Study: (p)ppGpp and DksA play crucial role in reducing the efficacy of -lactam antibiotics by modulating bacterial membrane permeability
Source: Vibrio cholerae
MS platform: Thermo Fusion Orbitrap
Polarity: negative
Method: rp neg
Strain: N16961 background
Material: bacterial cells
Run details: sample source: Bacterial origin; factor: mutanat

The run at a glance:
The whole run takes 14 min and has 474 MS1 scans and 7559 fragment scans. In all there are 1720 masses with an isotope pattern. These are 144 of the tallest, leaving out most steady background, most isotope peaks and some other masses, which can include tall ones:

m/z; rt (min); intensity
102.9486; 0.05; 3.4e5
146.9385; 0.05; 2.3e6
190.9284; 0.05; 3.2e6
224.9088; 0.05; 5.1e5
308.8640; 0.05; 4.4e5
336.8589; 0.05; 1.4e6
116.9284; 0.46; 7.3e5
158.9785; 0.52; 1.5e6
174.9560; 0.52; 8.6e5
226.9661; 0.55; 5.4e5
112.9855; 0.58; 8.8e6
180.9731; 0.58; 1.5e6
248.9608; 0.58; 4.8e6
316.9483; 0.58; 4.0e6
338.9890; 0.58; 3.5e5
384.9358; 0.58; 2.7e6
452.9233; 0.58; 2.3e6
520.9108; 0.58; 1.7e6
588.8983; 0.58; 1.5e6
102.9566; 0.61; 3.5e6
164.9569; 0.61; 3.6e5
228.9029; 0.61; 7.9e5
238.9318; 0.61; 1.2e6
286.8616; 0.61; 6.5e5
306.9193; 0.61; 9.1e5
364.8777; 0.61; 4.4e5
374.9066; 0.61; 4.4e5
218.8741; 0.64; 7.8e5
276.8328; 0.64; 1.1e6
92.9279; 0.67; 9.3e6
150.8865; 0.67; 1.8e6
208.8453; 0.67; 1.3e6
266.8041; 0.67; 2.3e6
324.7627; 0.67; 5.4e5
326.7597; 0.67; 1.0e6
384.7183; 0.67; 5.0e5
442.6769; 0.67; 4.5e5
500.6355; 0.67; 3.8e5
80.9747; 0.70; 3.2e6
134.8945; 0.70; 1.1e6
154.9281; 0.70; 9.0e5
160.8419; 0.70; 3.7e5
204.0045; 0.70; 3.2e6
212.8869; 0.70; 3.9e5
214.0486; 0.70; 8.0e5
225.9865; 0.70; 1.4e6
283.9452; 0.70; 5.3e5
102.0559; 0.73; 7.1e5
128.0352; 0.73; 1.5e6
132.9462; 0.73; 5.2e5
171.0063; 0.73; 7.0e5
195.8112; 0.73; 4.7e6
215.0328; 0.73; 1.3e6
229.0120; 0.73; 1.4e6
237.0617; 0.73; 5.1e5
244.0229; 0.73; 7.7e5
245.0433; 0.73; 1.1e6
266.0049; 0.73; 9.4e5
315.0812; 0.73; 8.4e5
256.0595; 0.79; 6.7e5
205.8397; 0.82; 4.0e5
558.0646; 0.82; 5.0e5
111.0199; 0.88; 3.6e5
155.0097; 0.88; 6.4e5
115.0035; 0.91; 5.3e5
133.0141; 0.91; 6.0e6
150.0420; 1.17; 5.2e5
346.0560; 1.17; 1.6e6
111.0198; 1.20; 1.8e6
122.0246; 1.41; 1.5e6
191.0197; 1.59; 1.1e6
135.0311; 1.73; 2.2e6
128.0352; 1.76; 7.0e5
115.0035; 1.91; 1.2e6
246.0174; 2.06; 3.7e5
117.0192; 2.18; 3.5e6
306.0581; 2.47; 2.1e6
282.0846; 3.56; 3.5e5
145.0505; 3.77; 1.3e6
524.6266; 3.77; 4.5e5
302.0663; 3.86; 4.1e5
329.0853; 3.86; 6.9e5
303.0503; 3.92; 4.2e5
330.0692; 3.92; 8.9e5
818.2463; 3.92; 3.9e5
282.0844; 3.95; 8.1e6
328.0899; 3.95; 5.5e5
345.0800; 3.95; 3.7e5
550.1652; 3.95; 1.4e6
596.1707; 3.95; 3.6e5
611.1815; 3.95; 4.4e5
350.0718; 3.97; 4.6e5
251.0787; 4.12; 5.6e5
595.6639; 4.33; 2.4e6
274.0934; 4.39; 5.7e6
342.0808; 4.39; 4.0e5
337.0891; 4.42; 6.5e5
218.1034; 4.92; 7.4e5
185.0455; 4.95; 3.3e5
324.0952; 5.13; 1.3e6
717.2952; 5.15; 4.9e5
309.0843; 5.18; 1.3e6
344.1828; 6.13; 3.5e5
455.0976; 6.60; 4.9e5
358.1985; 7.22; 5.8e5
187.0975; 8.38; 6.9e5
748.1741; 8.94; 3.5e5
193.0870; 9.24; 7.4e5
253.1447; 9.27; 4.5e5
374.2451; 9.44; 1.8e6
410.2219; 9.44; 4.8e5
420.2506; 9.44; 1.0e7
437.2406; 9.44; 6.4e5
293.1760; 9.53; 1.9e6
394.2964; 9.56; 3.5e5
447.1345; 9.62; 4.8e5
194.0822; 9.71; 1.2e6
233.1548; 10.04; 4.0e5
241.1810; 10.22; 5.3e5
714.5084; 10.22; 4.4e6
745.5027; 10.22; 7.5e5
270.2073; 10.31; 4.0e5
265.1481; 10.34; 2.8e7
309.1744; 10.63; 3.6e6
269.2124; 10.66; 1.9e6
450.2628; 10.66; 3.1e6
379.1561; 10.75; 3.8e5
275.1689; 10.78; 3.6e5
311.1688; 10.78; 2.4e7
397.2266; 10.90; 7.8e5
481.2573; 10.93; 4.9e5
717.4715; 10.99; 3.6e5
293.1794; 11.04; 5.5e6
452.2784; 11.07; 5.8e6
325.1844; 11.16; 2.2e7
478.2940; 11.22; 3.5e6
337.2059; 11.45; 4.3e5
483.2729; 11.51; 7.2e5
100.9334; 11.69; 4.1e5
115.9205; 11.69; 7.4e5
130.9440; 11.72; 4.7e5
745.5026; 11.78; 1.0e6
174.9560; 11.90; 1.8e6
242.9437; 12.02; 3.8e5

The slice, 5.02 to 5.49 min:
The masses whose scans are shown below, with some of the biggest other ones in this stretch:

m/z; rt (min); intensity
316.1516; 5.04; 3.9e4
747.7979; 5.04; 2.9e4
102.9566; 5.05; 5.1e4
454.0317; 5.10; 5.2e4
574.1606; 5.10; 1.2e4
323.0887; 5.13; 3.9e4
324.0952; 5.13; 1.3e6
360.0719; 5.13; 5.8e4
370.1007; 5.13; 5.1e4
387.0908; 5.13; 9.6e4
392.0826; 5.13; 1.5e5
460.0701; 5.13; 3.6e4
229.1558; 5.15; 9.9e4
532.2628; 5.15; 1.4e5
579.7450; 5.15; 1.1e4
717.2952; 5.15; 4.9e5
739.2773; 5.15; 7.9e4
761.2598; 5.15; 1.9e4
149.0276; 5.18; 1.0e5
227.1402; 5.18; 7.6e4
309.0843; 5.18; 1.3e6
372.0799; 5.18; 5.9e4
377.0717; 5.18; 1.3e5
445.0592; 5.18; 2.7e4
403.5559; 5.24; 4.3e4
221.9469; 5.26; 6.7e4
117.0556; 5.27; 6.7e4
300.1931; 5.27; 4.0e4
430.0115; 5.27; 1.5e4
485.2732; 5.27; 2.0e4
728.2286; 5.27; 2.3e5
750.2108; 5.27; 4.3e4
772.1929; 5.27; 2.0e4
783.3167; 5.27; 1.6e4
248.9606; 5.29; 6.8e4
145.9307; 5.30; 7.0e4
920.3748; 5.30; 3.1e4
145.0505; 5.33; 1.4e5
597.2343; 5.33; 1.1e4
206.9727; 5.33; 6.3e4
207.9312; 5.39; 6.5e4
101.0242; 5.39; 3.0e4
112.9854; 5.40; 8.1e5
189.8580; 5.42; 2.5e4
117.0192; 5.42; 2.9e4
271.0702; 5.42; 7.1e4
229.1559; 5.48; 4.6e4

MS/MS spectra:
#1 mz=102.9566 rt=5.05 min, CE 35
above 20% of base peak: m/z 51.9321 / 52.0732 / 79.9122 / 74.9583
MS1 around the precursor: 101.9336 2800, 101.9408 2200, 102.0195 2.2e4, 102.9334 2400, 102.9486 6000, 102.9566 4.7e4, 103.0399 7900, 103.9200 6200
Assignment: Likely inorganic or metal-containing ion.

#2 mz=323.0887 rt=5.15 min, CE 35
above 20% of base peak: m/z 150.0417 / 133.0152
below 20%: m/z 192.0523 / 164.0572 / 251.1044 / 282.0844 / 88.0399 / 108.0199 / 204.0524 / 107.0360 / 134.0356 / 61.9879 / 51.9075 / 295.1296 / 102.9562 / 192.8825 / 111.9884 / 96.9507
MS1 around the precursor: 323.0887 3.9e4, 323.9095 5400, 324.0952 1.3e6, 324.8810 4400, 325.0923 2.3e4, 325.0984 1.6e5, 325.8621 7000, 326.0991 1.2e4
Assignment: Formula: undetermined. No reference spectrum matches.

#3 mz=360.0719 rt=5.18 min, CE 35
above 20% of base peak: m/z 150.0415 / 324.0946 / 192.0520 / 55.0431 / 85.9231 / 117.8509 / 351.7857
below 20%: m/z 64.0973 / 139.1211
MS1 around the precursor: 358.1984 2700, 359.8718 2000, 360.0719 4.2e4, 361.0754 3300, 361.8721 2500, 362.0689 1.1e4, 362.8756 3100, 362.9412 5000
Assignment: C12H15ClN5O6-; most likely C12H15N5O6 as [M+Cl]-. No structure assigned. This ion alone may not settle the call.
Peaks: 324.0946 = C12H14N5O6-

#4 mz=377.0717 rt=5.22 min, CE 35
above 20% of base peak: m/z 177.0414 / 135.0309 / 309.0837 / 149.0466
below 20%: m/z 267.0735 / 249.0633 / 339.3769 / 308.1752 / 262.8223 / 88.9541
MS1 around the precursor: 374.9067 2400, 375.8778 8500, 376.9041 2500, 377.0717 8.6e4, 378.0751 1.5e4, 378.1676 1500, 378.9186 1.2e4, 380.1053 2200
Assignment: C13H14N4NaO8-; most likely C12H14N4O6 as [M-H+HCOONa]-. No structure assigned. This ion alone may not settle the call.
Peaks: 135.0309 = C5H3N4O-; 149.0466 = C6H5N4O-; 177.0414 = C7H5N4O2-; 249.0633 = C10H9N4O4-; 267.0735 = C10H11N4O5-; 309.0837 = C12H13N4O6-

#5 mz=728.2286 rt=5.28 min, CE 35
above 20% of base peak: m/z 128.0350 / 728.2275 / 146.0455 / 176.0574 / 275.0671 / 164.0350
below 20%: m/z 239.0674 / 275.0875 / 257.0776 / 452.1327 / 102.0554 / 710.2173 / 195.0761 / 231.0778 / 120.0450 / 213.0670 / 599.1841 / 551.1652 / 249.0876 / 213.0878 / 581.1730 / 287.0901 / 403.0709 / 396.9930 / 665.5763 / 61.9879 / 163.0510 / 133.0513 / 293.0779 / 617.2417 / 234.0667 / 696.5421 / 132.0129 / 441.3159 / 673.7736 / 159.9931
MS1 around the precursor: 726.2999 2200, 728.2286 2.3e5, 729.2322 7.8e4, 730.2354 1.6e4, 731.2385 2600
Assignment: C30H34N9O13-; most likely C30H35N9O13 as [M-H]-. No structure assigned. Class: Carboxylic acids and derivatives.
Peaks: 102.0554 = C4H8NO2-; 120.0450 = C7H6NO-; 128.0350 = C5H6NO3-; 146.0455 = C5H8NO4-; 164.0350 = C8H6NO3-; 176.0574 = C7H6N5O-; 213.0670 = C12H9N2O2-; 231.0778 = C12H11N2O3-; 257.0776 = C10H13N2O6-; 275.0671 = C13H11N2O5-; 275.0875 = C10H15N2O7-; 599.1841 = C25H27N8O10-; 710.2173 = C30H32N9O12-; 728.2275 = C30H34N9O13- (precursor)

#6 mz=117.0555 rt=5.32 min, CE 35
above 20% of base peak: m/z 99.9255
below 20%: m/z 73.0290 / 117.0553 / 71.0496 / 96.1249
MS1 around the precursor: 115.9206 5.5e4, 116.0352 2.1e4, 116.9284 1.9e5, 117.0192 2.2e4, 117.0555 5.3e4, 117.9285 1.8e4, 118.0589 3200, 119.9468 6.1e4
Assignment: Ion formula C5H9O3-; adduct and structure open. A better scan would help confirm this. The spectrum may be mixed.

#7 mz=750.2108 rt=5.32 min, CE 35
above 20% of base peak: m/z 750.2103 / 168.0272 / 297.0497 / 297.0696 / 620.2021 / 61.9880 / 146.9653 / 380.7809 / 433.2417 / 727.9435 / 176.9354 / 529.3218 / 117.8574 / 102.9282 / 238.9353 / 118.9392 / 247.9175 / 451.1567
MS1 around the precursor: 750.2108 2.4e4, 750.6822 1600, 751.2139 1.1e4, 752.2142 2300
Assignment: Comes out with scan 5, and together they fit one molecule, C30H35N9O13, as [M-H]- there and [M+Na-2H]- here. That would make the ion C30H33N9NaO13-.

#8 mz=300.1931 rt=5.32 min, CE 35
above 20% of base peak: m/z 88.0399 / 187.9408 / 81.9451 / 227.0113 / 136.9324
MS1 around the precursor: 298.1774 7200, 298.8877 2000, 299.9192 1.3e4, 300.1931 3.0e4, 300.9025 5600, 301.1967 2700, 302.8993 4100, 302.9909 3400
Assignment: Best ion formula, uncertain: C14H26N3O4-. Some main peaks are unassigned, so the spectrum may be mixed.

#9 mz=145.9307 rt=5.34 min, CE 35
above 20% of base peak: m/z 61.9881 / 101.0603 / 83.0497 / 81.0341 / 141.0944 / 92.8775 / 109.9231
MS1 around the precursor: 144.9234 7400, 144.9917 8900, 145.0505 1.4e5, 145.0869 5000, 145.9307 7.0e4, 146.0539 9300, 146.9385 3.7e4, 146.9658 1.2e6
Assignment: Formula: undetermined. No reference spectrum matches.

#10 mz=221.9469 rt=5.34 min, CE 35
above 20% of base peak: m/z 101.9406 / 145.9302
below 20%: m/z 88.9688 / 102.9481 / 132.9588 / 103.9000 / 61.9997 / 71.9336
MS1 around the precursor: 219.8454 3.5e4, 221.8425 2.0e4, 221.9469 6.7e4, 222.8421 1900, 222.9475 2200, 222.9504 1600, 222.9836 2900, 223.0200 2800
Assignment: Likely inorganic or metal-containing ion.

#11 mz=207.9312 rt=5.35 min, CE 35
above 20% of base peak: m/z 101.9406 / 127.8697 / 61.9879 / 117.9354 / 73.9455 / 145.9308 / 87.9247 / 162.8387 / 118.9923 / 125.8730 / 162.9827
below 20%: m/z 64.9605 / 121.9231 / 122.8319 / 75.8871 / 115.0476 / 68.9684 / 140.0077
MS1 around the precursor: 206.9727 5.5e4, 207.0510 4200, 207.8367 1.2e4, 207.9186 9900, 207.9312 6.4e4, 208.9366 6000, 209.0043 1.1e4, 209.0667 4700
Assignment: Likely inorganic or metal-containing ion.

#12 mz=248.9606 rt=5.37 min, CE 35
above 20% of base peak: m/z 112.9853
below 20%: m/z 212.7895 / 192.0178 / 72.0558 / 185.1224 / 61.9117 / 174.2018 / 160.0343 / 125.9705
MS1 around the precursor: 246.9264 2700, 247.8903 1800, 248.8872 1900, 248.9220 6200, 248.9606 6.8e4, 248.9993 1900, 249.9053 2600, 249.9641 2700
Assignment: Likely inorganic or metal-containing ion. A better scan would help confirm this.

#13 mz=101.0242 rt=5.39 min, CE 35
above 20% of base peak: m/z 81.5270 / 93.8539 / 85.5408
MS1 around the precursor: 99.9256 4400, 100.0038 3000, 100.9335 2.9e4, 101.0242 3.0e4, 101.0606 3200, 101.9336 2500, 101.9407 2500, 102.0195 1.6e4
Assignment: Ion formula C4H5O3-; adduct and structure open. Possibly formed in the source. Some main peaks are unassigned, so the spectrum may be mixed. The spectrum may be mixed.

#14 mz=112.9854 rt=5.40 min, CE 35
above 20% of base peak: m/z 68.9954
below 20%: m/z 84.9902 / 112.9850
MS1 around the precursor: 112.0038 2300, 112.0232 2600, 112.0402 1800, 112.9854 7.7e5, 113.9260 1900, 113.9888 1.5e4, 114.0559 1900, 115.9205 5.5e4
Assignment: [M-H]- of C2HF3O2, probably Trifluoroacetic acid, O=C(O)C(F)(F)F. Class: Carboxylic acids and derivatives.
Possible structures for C2HF3O2 [M-H]- (probability): Trifluoroacetic acid, O=C(O)C(F)(F)F 81%; something else 19%
Peaks: 68.9954 = CF3-; 84.9902 = CF3O-; 112.9850 = C2F3O2- (precursor)

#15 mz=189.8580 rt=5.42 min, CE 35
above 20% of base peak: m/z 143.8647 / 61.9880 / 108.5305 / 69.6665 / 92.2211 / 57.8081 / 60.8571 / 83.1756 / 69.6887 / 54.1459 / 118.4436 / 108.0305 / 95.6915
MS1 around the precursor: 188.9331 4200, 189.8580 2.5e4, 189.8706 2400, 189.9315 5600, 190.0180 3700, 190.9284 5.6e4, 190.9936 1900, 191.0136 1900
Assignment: Likely inorganic or metal-containing ion. A better scan would help confirm this.

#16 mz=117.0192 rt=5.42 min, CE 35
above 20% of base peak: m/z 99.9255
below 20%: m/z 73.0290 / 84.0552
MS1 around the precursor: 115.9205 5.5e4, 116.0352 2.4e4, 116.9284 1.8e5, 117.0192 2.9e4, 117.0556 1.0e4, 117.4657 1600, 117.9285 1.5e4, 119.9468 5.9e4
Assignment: Best ion formula, uncertain: C4H5O4-. A better scan would help confirm this. Some main peaks are unassigned, so the spectrum may be mixed. The spectrum may be mixed.

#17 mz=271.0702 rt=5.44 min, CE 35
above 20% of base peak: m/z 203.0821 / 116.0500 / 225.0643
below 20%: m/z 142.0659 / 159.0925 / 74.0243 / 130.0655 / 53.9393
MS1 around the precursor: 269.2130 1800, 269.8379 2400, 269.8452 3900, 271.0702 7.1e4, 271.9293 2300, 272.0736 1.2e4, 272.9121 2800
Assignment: Ion formula C12H12N2NaO4-; adduct and structure open. This ion alone may not settle the call.
Peaks: 74.0243 = C2H4NO2-; 116.0500 = C8H6N-; 130.0655 = C9H8N-; 142.0659 = C10H8N-; 159.0925 = C10H11N2-; 203.0821 = C11H11N2O2-; 225.0643 = C11H10N2NaO2-

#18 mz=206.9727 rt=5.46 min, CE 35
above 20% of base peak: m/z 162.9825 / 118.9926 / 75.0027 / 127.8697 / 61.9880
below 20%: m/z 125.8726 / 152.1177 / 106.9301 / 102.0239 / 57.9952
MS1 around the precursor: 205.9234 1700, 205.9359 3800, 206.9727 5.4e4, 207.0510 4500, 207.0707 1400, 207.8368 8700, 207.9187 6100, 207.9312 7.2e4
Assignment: Likely inorganic or metal-containing ion.

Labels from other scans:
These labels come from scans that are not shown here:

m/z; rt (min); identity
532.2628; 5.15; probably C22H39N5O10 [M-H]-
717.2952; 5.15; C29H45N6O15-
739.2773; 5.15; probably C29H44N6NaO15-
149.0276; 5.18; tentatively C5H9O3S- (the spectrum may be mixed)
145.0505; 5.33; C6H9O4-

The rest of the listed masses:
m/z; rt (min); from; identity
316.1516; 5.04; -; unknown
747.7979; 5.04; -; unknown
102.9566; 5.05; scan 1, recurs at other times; probably an inorganic or metal-containing ion (perhaps background, or a peak's tail)
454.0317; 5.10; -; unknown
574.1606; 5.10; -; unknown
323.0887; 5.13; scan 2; unknown
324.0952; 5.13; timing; probably [M-H]- of the molecule that gives 360.0719 (C12H15N5O6)
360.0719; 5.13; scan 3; probably C12H15N5O6 [M+Cl]-
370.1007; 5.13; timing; probably [M+HCOO]- of the molecule that gives 360.0719 (C12H15N5O6)
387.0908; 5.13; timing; probably [M+NO3]- of the molecule that gives 360.0719 (C12H15N5O6)
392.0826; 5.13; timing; probably [M-H+HCOONa]- of the molecule that gives 360.0719 (C12H15N5O6)
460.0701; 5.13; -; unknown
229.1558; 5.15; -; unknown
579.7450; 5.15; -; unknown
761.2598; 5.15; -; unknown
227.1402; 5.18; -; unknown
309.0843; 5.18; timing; probably [M-H]- of the molecule that gives 377.0717 (C12H14N4O6)
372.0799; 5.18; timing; probably [M+NO3]- of the molecule that gives 377.0717 (C12H14N4O6)
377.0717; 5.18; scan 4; probably C12H14N4O6 [M-H+HCOONa]-
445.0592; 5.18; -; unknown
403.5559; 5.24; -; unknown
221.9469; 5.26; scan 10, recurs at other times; probably an inorganic or metal-containing ion (perhaps background, or a peak's tail)
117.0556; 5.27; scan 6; probably C5H9O3- (the spectrum may be mixed)
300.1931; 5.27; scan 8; tentatively C14H26N3O4- (the spectrum may be mixed)
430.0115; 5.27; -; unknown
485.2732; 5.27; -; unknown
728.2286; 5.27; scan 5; probably C30H35N9O13 [M-H]-
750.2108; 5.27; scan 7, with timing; probably [M+Na-2H]- of the molecule that gives 728.2286 (C30H35N9O13)
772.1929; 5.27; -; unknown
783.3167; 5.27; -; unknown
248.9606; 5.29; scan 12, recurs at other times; probably an inorganic or metal-containing ion (perhaps background, or a peak's tail)
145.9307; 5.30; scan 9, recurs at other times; unknown (perhaps background, or a peak's tail)
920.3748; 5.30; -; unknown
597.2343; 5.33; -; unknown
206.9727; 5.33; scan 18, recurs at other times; probably an inorganic or metal-containing ion (perhaps background, or a peak's tail)
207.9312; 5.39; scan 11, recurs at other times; probably an inorganic or metal-containing ion (perhaps background, or a peak's tail)
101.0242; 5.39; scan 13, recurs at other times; probably C4H5O3- (the spectrum may be mixed) (perhaps background, or a peak's tail)
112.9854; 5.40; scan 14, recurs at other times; likely Trifluoroacetic acid, C2HF3O2 [M-H]-, usually a lab contaminant (perhaps background, or a peak's tail)
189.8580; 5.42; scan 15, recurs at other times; probably an inorganic or metal-containing ion (perhaps background, or a peak's tail)
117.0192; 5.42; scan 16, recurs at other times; tentatively C4H5O4- (the spectrum may be mixed) (perhaps background, or a peak's tail)
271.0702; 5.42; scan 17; probably C12H12N2NaO4-
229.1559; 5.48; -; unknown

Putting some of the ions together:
- At 5.13 min, 5 masses probably come from one molecule, C12H15N5O6: 360.0719 [M+Cl]-, 324.0952 [M-H]-, 370.1007 [M+HCOO]-, 387.0908 [M+NO3]- and 392.0826 [M-H+HCOONa]-.
- At 5.18 min, 3 masses probably come from one molecule, C12H14N4O6: 377.0717 [M-H+HCOONa]-, 309.0843 [M-H]- and 372.0799 [M+NO3]-.
- At 5.27 min, 2 masses probably come from one molecule, C30H35N9O13: 728.2286 [M-H]- and 750.2108 [M+Na-2H]-.